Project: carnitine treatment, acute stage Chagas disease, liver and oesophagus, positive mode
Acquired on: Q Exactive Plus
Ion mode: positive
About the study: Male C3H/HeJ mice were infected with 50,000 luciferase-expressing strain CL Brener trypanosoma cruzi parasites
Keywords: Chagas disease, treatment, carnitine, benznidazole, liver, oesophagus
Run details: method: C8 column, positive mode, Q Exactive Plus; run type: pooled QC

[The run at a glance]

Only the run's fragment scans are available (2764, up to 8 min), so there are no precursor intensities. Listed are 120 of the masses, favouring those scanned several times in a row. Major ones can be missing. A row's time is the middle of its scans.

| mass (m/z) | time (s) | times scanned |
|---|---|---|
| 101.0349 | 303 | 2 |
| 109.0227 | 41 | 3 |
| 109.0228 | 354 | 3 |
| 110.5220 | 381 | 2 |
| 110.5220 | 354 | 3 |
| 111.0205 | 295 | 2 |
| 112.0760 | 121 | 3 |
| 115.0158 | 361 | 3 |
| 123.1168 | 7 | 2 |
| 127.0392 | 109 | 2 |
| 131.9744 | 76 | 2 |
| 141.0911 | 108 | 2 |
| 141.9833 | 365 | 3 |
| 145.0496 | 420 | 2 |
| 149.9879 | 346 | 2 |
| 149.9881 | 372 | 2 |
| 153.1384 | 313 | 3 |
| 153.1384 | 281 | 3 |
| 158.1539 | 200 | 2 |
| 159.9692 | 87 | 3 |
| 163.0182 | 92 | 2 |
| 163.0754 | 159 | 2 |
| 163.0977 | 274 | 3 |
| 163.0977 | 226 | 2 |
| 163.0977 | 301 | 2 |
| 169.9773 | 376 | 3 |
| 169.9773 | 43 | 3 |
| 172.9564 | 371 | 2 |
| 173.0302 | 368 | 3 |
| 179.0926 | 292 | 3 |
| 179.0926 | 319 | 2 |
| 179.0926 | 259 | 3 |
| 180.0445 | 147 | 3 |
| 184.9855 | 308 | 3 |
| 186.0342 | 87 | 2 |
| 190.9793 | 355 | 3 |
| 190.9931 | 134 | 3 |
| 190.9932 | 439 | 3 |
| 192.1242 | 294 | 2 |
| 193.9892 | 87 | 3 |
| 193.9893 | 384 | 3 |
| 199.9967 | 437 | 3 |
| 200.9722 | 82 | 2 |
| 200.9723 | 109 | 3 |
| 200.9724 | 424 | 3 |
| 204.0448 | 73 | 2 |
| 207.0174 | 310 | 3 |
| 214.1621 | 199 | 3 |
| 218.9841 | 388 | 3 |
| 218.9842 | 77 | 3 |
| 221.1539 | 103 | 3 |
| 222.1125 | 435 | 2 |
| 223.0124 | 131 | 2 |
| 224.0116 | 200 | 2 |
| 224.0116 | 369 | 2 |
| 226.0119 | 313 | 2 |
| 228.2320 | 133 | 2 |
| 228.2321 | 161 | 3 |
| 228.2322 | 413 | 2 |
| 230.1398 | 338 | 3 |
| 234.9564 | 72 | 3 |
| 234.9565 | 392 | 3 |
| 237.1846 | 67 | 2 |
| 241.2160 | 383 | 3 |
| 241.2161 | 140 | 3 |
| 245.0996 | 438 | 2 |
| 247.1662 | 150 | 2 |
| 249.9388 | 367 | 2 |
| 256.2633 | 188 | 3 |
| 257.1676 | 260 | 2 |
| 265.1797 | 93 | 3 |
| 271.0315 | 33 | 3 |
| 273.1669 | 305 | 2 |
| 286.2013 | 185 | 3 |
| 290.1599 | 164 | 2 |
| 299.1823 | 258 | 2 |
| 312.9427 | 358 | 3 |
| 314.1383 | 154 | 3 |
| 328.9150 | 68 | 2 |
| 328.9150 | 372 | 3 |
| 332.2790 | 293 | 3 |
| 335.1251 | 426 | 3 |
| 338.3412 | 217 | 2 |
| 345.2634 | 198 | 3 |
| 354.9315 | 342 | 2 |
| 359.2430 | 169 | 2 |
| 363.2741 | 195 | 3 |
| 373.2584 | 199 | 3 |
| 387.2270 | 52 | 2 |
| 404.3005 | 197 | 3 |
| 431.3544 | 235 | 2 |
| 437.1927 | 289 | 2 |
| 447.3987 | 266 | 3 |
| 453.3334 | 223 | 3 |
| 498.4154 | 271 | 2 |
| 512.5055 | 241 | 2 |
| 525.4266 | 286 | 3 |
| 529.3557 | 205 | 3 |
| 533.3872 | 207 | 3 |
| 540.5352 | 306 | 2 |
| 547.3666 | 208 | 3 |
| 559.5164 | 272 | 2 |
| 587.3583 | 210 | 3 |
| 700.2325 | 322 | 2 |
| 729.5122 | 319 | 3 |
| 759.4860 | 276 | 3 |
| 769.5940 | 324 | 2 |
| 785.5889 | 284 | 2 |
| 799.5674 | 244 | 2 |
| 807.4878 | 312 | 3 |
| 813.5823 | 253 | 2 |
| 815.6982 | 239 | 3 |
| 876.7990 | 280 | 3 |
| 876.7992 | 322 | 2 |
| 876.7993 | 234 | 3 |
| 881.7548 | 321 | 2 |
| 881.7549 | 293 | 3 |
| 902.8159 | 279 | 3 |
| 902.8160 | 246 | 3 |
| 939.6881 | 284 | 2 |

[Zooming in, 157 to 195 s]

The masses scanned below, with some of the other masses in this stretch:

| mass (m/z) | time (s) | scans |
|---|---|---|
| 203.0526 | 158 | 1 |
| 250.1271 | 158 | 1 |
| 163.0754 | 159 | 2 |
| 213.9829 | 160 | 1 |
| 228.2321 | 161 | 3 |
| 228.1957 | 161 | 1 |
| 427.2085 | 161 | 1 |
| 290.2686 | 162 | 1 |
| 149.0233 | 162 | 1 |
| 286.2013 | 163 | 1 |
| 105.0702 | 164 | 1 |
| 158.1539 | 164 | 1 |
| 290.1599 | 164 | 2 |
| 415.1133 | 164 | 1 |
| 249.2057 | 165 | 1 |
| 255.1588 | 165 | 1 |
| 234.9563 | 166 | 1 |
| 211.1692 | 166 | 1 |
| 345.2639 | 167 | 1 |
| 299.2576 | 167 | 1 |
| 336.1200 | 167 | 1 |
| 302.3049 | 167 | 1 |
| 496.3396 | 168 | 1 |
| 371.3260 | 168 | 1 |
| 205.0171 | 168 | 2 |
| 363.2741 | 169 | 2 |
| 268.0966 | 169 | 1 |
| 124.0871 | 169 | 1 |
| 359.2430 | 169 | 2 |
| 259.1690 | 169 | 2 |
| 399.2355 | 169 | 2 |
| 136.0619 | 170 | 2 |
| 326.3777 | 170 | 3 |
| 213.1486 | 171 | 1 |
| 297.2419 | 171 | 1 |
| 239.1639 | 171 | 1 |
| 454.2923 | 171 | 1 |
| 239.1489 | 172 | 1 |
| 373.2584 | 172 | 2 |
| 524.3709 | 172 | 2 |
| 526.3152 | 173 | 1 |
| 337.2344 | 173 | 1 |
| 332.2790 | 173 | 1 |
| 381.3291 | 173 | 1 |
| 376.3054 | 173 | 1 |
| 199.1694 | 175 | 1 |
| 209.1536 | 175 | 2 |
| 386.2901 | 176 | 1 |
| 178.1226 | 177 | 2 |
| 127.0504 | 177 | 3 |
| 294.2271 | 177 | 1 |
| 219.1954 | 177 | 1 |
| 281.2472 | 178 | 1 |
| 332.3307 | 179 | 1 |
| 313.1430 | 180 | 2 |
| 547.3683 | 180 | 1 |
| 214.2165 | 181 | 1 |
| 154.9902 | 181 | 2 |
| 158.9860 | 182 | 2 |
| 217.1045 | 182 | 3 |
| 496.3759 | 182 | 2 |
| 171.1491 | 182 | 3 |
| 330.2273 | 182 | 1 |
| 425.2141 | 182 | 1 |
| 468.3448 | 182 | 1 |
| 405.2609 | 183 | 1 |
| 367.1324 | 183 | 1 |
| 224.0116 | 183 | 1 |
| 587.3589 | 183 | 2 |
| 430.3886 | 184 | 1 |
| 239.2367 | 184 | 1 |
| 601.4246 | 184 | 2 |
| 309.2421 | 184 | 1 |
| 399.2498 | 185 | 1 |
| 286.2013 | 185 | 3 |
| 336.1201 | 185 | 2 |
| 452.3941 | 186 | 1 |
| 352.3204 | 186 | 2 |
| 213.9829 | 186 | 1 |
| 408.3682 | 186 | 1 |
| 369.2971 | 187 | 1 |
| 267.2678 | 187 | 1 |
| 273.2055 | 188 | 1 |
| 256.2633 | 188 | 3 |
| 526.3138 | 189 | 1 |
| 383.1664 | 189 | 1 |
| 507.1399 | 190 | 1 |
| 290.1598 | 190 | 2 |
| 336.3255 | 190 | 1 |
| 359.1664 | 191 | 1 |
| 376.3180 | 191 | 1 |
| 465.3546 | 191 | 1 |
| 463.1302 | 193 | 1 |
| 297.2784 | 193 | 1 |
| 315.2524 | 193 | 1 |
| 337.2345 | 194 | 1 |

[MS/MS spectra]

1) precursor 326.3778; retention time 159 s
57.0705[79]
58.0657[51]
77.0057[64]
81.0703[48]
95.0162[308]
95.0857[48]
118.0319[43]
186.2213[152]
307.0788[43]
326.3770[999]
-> Peaks explained: 186.2213 C12H28N+, 58.0657 C3H8N+, 57.0705 C4H9+. The ion is C22H48N+.

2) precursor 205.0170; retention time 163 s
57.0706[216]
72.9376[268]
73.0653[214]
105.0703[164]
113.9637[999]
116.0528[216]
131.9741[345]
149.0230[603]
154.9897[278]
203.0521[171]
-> Unknown.

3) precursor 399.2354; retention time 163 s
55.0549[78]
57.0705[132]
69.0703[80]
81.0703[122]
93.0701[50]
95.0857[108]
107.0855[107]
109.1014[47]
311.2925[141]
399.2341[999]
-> Low-mass fragments fit 107.0855 C8H11+, 95.0857 C7H11+, 81.0703 C6H9+, 69.0703 C5H9+, 57.0705 C4H9+.

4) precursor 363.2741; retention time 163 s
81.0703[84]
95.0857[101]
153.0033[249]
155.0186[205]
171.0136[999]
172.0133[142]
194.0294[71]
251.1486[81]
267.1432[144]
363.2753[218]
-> Low-mass fragments fit 95.0857 C7H11+, 81.0703 C6H9+.

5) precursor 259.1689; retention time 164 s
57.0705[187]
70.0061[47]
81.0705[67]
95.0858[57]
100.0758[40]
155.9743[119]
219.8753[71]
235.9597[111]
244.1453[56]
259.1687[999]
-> The ion is C17H23O2+. Another ion of the same compound would help confirm this.

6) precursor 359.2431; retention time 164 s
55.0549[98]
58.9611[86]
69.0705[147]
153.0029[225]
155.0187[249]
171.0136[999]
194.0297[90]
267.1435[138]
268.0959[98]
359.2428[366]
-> Low-mass fragments fit 69.0705 C5H9+, 55.0549 C4H7+.

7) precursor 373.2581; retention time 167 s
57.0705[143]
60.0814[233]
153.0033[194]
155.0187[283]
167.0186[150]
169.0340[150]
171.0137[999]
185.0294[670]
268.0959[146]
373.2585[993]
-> The ion is C20H37O6+. This scan alone may not settle the call. Much of the strong signal is not assigned to this ion.

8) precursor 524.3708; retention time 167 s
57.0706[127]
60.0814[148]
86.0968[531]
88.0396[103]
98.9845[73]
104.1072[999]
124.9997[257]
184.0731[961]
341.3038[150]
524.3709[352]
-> Fragment formulas: 184.0731 C5H15NO4P+, 104.1072 C5H14NO+. Level 3: LPC 18:0 | C26H54NO7P | [M+H]+. The spectrum gives chain length, not branching or attachment site.

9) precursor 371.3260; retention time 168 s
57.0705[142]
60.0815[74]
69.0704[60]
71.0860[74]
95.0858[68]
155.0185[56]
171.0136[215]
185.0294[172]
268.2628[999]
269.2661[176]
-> Assigned ions: 268.2628 C17H34NO+, 95.0858 C7H11+, 71.0860 C5H11+, 69.0704 C5H9+, 60.0815 C3H10N+, 57.0705 C4H9+. The ion is C21H43N2O3+.

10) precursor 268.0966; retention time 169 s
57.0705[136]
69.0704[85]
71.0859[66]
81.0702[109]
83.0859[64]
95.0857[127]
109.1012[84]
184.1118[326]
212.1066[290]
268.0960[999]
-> Assigned product ions: 212.1066 C14H14NO+, 184.1118 C13H14N+, 81.0702 C6H9+. Ion formula probably C16H14NO3+.

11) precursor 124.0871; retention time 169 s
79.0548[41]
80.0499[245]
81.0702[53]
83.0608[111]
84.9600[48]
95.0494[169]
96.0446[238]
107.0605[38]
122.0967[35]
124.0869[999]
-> Precursor loses NH3 to 107.0605. Assigned ions: 107.0605 C6H7N2+, 83.0608 C4H7N2+, 80.0499 C5H6N+. The ion is C6H10N3+.

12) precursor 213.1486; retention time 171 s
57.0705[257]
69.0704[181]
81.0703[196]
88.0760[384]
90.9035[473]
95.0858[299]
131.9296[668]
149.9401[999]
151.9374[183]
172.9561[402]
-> The ion is C12H21O3+. Much of the strong signal is not assigned to this ion.

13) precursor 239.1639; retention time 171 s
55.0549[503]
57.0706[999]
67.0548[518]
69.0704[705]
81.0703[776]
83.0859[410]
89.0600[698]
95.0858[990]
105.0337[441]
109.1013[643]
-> Fragments: 95.0858 C7H11+, 57.0706 C4H9+. Likely formula C14H22O3 ([M+H]+, ion C14H23O3+).

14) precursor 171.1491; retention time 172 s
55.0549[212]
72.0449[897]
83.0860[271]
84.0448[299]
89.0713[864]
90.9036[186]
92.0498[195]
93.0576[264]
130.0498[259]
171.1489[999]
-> Assigned product ions: 89.0713 C3H9N2O+, 84.0448 C4H6NO+, 83.0860 C6H11+, 72.0449 C3H6NO+. Likely formula C9H18N2O ([M+H]+, ion C9H19N2O+).
Candidates for C9H18N2O [M+H]+, with the chance of each: 3-Cyclohexyl-1,1-dimethylurea, CN(C)C(=O)NC1CCCCC1 (0.10); none of these (0.90)

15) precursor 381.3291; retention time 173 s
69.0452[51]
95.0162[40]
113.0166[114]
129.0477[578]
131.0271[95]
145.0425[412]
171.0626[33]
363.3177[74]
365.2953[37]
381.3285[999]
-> Precursor loses H2O to 363.3177. Low-mass fragments fit 69.0452 C3H5N2+.

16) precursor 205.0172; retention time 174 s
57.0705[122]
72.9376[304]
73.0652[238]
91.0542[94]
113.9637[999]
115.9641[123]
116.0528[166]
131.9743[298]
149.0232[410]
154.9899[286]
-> Probably not a sample metabolite as such: iron adduct ion, FeC7H9N4+.

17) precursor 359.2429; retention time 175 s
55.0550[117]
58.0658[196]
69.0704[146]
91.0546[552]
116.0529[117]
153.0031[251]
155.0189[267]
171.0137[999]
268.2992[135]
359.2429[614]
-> Ion formula probably C19H35O6+. Another ion of the same compound would help confirm this. Much of the strong signal is not assigned to this ion.

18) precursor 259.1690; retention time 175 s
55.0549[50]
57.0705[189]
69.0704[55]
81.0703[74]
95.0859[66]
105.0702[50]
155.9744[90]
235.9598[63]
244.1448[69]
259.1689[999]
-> Peaks explained: 95.0859 C7H11+, 81.0703 C6H9+, 69.0704 C5H9+, 57.0705 C4H9+. Ion formula probably C17H23O2+.

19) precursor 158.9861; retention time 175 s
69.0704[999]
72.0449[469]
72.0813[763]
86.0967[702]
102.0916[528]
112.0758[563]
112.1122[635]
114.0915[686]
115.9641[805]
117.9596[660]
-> Likely inorganic or metal-containing ion. This scan alone may not settle the call.

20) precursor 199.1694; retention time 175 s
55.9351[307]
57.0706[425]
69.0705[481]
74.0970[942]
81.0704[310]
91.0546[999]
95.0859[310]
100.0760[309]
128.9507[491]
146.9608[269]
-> The ion is C12H23O2+.

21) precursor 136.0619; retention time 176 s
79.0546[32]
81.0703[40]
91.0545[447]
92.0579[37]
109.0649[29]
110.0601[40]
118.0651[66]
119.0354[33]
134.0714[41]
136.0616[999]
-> Ion formula probably C5H6N5+.

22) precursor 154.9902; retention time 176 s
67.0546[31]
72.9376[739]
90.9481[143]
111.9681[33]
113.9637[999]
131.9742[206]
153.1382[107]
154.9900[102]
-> Likely inorganic or metal-containing ion.

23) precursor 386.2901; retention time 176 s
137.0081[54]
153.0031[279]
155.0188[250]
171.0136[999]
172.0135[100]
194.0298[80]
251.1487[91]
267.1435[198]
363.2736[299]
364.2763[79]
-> The ion is C21H40NO5+. This scan alone may not settle the call. Much of the strong signal is not assigned to this ion.

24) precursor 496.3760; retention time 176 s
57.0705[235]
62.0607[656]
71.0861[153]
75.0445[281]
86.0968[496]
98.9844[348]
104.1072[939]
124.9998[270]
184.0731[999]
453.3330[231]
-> Fragment formulas: 184.0731 C5H15NO4P+, 104.1072 C5H14NO+. The ion is C25H55NO6P+. Class: Glycerophospholipids.

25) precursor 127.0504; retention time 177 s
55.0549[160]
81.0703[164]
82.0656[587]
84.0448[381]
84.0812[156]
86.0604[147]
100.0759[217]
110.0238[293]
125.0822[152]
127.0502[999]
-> Precursor loses NH3 to 110.0238, HNCO to 84.0448. Fragment formulas: 110.0238 C5H4NO2+, 84.0448 C4H6NO+. Likely formula C5H6N2O2 ([M+H]+, ion C5H7N2O2+).

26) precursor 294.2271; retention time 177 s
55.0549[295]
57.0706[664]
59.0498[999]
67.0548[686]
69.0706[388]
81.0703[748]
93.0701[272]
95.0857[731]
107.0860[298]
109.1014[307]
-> Peaks explained: 81.0703 C6H9+, 59.0498 C3H7O+. The ion is C14H32NO5+.

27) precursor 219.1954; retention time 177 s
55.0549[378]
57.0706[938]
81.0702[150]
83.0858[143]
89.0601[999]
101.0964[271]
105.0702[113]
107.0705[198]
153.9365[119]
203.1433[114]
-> Peaks explained: 57.0706 C4H9+, 55.0549 C4H7+. Likely formula C12H26O3 ([M+H]+, ion C12H27O3+). Class: Organooxygen compounds.
Candidates for C12H26O3 [M+H]+, with the chance of each: 1-[2-(2-butoxyethoxy)ethoxy]butane, CCCCOCCOCCOCCCC (0.48); none of these (0.52)

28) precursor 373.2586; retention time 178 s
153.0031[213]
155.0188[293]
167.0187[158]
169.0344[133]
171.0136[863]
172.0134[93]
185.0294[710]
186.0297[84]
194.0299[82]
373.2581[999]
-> No confident match or formula.

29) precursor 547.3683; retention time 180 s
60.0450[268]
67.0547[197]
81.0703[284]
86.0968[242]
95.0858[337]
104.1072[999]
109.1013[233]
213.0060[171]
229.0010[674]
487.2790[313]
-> Low-mass fragments fit 104.1072 C5H14NO+, 95.0858 C7H11+, 86.0968 C5H12N+, 81.0703 C6H9+, 60.0450 C2H6NO+. Often a marker: 104.1072 (choline); isomers are possible.

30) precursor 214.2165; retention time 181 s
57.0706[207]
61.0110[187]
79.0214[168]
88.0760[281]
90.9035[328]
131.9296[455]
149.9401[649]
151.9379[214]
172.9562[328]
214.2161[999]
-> The ion is C13H28NO+. This scan alone may not settle the call. Much of the strong signal is not assigned to this ion.

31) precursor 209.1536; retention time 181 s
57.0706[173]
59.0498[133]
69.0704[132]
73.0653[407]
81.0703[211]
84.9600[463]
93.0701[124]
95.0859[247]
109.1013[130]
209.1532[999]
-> Low-mass fragments fit 95.0859 C7H11+, 81.0703 C6H9+, 73.0653 C4H9O+, 59.0498 C3H7O+, 57.0706 C4H9+.

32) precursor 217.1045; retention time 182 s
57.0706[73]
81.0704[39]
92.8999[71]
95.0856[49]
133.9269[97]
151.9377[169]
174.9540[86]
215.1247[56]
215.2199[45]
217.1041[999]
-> Ion formula probably C8H18NaO5+. This spectrum alone may not be enough to confirm it.

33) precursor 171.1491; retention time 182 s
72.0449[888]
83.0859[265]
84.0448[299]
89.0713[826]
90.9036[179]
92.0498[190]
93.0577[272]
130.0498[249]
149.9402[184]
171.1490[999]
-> Fragments: 89.0713 C3H9N2O+, 84.0448 C4H6NO+, 72.0449 C3H6NO+. Likely formula C9H18N2O ([M+H]+, ion C9H19N2O+).
Candidates for C9H18N2O [M+H]+, with the chance of each: 3-Cyclohexyl-1,1-dimethylurea, CN(C)C(=O)NC1CCCCC1 (0.34); none of these (0.66)

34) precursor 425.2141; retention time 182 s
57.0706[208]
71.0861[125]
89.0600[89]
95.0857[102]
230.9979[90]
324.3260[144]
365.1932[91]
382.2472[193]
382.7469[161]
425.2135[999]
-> Precursor loses C2H4O2 to 365.1932. Fragments: 95.0857 C7H11+, 71.0861 C5H11+, 57.0706 C4H9+. Ion formula probably C20H34NaO8+.

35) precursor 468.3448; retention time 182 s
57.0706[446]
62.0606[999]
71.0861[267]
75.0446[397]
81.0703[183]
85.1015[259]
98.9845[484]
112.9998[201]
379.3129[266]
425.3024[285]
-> Peaks explained: 98.9845 H4O4P+, 62.0606 C2H8NO+, 57.0706 C4H9+. The ion is C23H51NO6P+. Class: Glycerophospholipids.

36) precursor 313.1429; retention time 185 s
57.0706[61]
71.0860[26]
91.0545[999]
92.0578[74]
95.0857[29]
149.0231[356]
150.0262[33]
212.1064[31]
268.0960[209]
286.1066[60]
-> Peaks explained: 149.0231 C8H5O3+, 91.0545 C7H7+. Benzyl butyl phthalate, CCCCOC(=O)c1ccccc1C(=O)OCc1ccccc1 or a close isomer (C19H20O4, [M+H]+). Class: Benzene and substituted derivatives.
Candidates for C19H20O4 [M+H]+, with the chance of each: Benzyl butyl phthalate, CCCCOC(=O)c1ccccc1C(=O)OCc1ccccc1 (0.45); none of these (0.55)

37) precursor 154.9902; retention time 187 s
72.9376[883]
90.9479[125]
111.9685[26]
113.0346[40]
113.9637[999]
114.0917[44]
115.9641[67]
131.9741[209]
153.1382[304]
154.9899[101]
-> Likely inorganic or metal-containing ion.

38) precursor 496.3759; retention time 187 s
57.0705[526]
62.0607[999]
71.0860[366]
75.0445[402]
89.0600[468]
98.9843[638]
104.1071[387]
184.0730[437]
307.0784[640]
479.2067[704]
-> Assigned product ions: 184.0730 C5H15NO4P+, 98.9843 H4O4P+, 62.0607 C2H8NO+, 57.0705 C4H9+. The ion is C25H55NO6P+. Class: Glycerophospholipids.

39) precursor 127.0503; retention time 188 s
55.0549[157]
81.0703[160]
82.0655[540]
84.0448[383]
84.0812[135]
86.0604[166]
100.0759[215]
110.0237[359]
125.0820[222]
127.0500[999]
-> Precursor loses NH3 to 110.0237, HNCO to 84.0448. Assigned ions: 110.0237 C5H4NO2+, 84.0448 C4H6NO+, 55.0549 C4H7+. Likely formula C5H6N2O2 ([M+H]+, ion C5H7N2O2+).

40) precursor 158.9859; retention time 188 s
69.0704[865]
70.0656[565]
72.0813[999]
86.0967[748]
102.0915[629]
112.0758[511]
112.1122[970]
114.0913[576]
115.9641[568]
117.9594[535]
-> No confident match or formula.

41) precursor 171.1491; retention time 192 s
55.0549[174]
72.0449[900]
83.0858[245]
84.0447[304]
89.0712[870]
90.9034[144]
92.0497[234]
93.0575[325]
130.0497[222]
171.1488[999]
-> Peaks explained: 89.0712 C3H9N2O+, 72.0449 C3H6NO+. Likely formula C9H18N2O ([M+H]+, ion C9H19N2O+).
Candidates for C9H18N2O [M+H]+, with the chance of each: 3-Cyclohexyl-1,1-dimethylurea, CN(C)C(=O)NC1CCCCC1 (0.35); none of these (0.65)

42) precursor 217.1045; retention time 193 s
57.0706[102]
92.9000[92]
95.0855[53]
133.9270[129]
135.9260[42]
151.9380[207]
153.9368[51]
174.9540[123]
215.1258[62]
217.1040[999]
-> Low-mass fragments fit 57.0706 C4H9+.

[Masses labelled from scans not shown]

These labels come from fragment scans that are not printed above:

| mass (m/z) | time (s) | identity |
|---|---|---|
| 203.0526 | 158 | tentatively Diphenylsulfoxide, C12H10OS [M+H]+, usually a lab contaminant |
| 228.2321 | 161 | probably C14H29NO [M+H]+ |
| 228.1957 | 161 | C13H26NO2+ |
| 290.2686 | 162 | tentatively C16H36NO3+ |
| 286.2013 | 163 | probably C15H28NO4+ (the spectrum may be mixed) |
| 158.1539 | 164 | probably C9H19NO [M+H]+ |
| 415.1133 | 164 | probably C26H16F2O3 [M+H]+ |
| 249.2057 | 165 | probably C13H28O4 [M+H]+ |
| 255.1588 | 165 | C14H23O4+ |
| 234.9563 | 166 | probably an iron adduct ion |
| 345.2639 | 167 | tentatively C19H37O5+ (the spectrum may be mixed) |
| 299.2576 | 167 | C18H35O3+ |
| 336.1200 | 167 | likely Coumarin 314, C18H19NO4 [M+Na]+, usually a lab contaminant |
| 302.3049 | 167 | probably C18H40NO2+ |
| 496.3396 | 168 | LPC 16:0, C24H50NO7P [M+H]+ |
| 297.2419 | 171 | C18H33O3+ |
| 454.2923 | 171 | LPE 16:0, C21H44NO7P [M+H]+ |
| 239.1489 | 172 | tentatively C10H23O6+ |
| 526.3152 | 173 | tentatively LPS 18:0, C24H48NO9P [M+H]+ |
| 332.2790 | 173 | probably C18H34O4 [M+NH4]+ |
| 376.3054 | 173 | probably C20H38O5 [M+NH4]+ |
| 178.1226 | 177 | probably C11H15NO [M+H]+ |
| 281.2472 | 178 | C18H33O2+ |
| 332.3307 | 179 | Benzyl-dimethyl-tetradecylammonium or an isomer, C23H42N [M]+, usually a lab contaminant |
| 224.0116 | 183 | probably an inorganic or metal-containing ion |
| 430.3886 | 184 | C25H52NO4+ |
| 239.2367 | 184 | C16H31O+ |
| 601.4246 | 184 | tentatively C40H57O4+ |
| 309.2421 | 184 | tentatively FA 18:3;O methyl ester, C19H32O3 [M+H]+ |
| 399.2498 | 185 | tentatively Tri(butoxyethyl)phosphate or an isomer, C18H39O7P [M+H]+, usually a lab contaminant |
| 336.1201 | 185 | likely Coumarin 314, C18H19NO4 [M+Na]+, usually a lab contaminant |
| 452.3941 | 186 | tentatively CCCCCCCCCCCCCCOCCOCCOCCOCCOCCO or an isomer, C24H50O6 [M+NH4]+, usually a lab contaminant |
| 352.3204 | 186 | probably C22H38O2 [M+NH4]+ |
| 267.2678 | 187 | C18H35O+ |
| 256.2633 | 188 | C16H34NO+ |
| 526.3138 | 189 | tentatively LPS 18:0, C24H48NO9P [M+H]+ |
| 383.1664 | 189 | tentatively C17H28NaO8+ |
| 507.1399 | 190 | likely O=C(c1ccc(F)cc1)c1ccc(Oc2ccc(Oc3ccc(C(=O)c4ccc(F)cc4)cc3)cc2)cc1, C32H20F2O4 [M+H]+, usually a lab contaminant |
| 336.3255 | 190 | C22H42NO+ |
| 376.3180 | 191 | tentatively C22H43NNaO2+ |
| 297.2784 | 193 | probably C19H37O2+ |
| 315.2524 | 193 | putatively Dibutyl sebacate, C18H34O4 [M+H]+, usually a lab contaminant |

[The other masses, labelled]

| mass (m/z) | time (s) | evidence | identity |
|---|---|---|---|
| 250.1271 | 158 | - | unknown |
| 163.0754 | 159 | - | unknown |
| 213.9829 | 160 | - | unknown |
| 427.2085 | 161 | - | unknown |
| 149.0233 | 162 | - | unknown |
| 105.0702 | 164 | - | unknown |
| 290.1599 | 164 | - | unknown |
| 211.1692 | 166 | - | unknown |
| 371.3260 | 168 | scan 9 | C21H43N2O3+ |
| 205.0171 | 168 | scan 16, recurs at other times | probably an iron adduct ion (perhaps background, or a peak's tail) |
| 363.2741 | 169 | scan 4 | unknown |
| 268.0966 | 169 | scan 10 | tentatively C16H14NO3+ |
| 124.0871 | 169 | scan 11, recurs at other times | probably C6H10N3+ (perhaps background, or a peak's tail) |
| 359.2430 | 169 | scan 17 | tentatively C19H35O6+ (the spectrum may be mixed) |
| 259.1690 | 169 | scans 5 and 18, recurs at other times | probably C17H23O2+ (perhaps background, or a peak's tail) |
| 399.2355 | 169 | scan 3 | unknown |
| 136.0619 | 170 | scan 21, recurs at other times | tentatively C5H6N5+ (perhaps background, or a peak's tail) |
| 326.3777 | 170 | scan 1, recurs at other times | probably C22H48N+ (perhaps background, or a peak's tail) |
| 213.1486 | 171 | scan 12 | probably C12H21O3+ (the spectrum may be mixed) |
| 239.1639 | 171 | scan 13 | probably C14H22O3 [M+H]+ |
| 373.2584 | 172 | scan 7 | probably C20H37O6+ (the spectrum may be mixed) |
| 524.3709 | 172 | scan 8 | LPC 18:0, C26H54NO7P [M+H]+ |
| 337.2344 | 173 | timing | probably [M+Na]+ of the molecule that gives 332.2790 (C18H34O4) |
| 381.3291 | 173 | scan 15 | unknown |
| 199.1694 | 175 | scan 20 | C12H23O2+ |
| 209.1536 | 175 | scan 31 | unknown |
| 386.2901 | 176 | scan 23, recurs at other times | probably C21H40NO5+ (the spectrum may be mixed) (perhaps background, or a peak's tail) |
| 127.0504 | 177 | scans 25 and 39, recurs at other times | probably C5H6N2O2 [M+H]+ (perhaps background, or a peak's tail) |
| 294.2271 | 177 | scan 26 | C14H32NO5+ |
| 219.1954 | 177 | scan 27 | probably C12H26O3 [M+H]+ |
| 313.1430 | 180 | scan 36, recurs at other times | Benzyl butyl phthalate or an isomer, C19H20O4 [M+H]+, usually a lab contaminant (perhaps background, or a peak's tail) |
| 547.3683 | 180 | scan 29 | unknown |
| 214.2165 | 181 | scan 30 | probably C13H28NO+ (the spectrum may be mixed) |
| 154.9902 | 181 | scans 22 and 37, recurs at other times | probably an inorganic or metal-containing ion (perhaps background, or a peak's tail) |
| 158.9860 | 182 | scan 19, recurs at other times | probably an inorganic or metal-containing ion (perhaps background, or a peak's tail) |
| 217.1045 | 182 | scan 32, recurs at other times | tentatively C8H18NaO5+ (perhaps background, or a peak's tail) |
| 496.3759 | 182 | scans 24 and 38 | C25H55NO6P+ |
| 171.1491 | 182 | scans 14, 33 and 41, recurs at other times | probably C9H18N2O [M+H]+ (perhaps background, or a peak's tail) |
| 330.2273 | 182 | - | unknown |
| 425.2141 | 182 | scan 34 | tentatively C20H34NaO8+ |
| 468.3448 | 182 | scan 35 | C23H51NO6P+ |
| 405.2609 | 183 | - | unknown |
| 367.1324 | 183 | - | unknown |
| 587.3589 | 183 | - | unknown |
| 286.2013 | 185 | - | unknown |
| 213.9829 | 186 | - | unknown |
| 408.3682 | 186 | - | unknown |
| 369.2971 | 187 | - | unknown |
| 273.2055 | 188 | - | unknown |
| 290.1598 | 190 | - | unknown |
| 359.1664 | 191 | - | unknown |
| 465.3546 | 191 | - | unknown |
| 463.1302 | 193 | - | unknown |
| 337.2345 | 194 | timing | probably [M+Na]+ of the molecule that gives 315.2524 (putatively Dibutyl sebacate), usually a lab contaminant |

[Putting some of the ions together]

- At 173 s, 2 masses probably come from one molecule, C18H34O4: 332.2790 [M+NH4]+ and 337.2344 [M+Na]+.
- At 193 s, 2 masses probably come from one molecule, putatively Dibutyl sebacate (C18H34O4), usually a lab contaminant: 315.2524 [M+H]+ and 337.2345 [M+Na]+.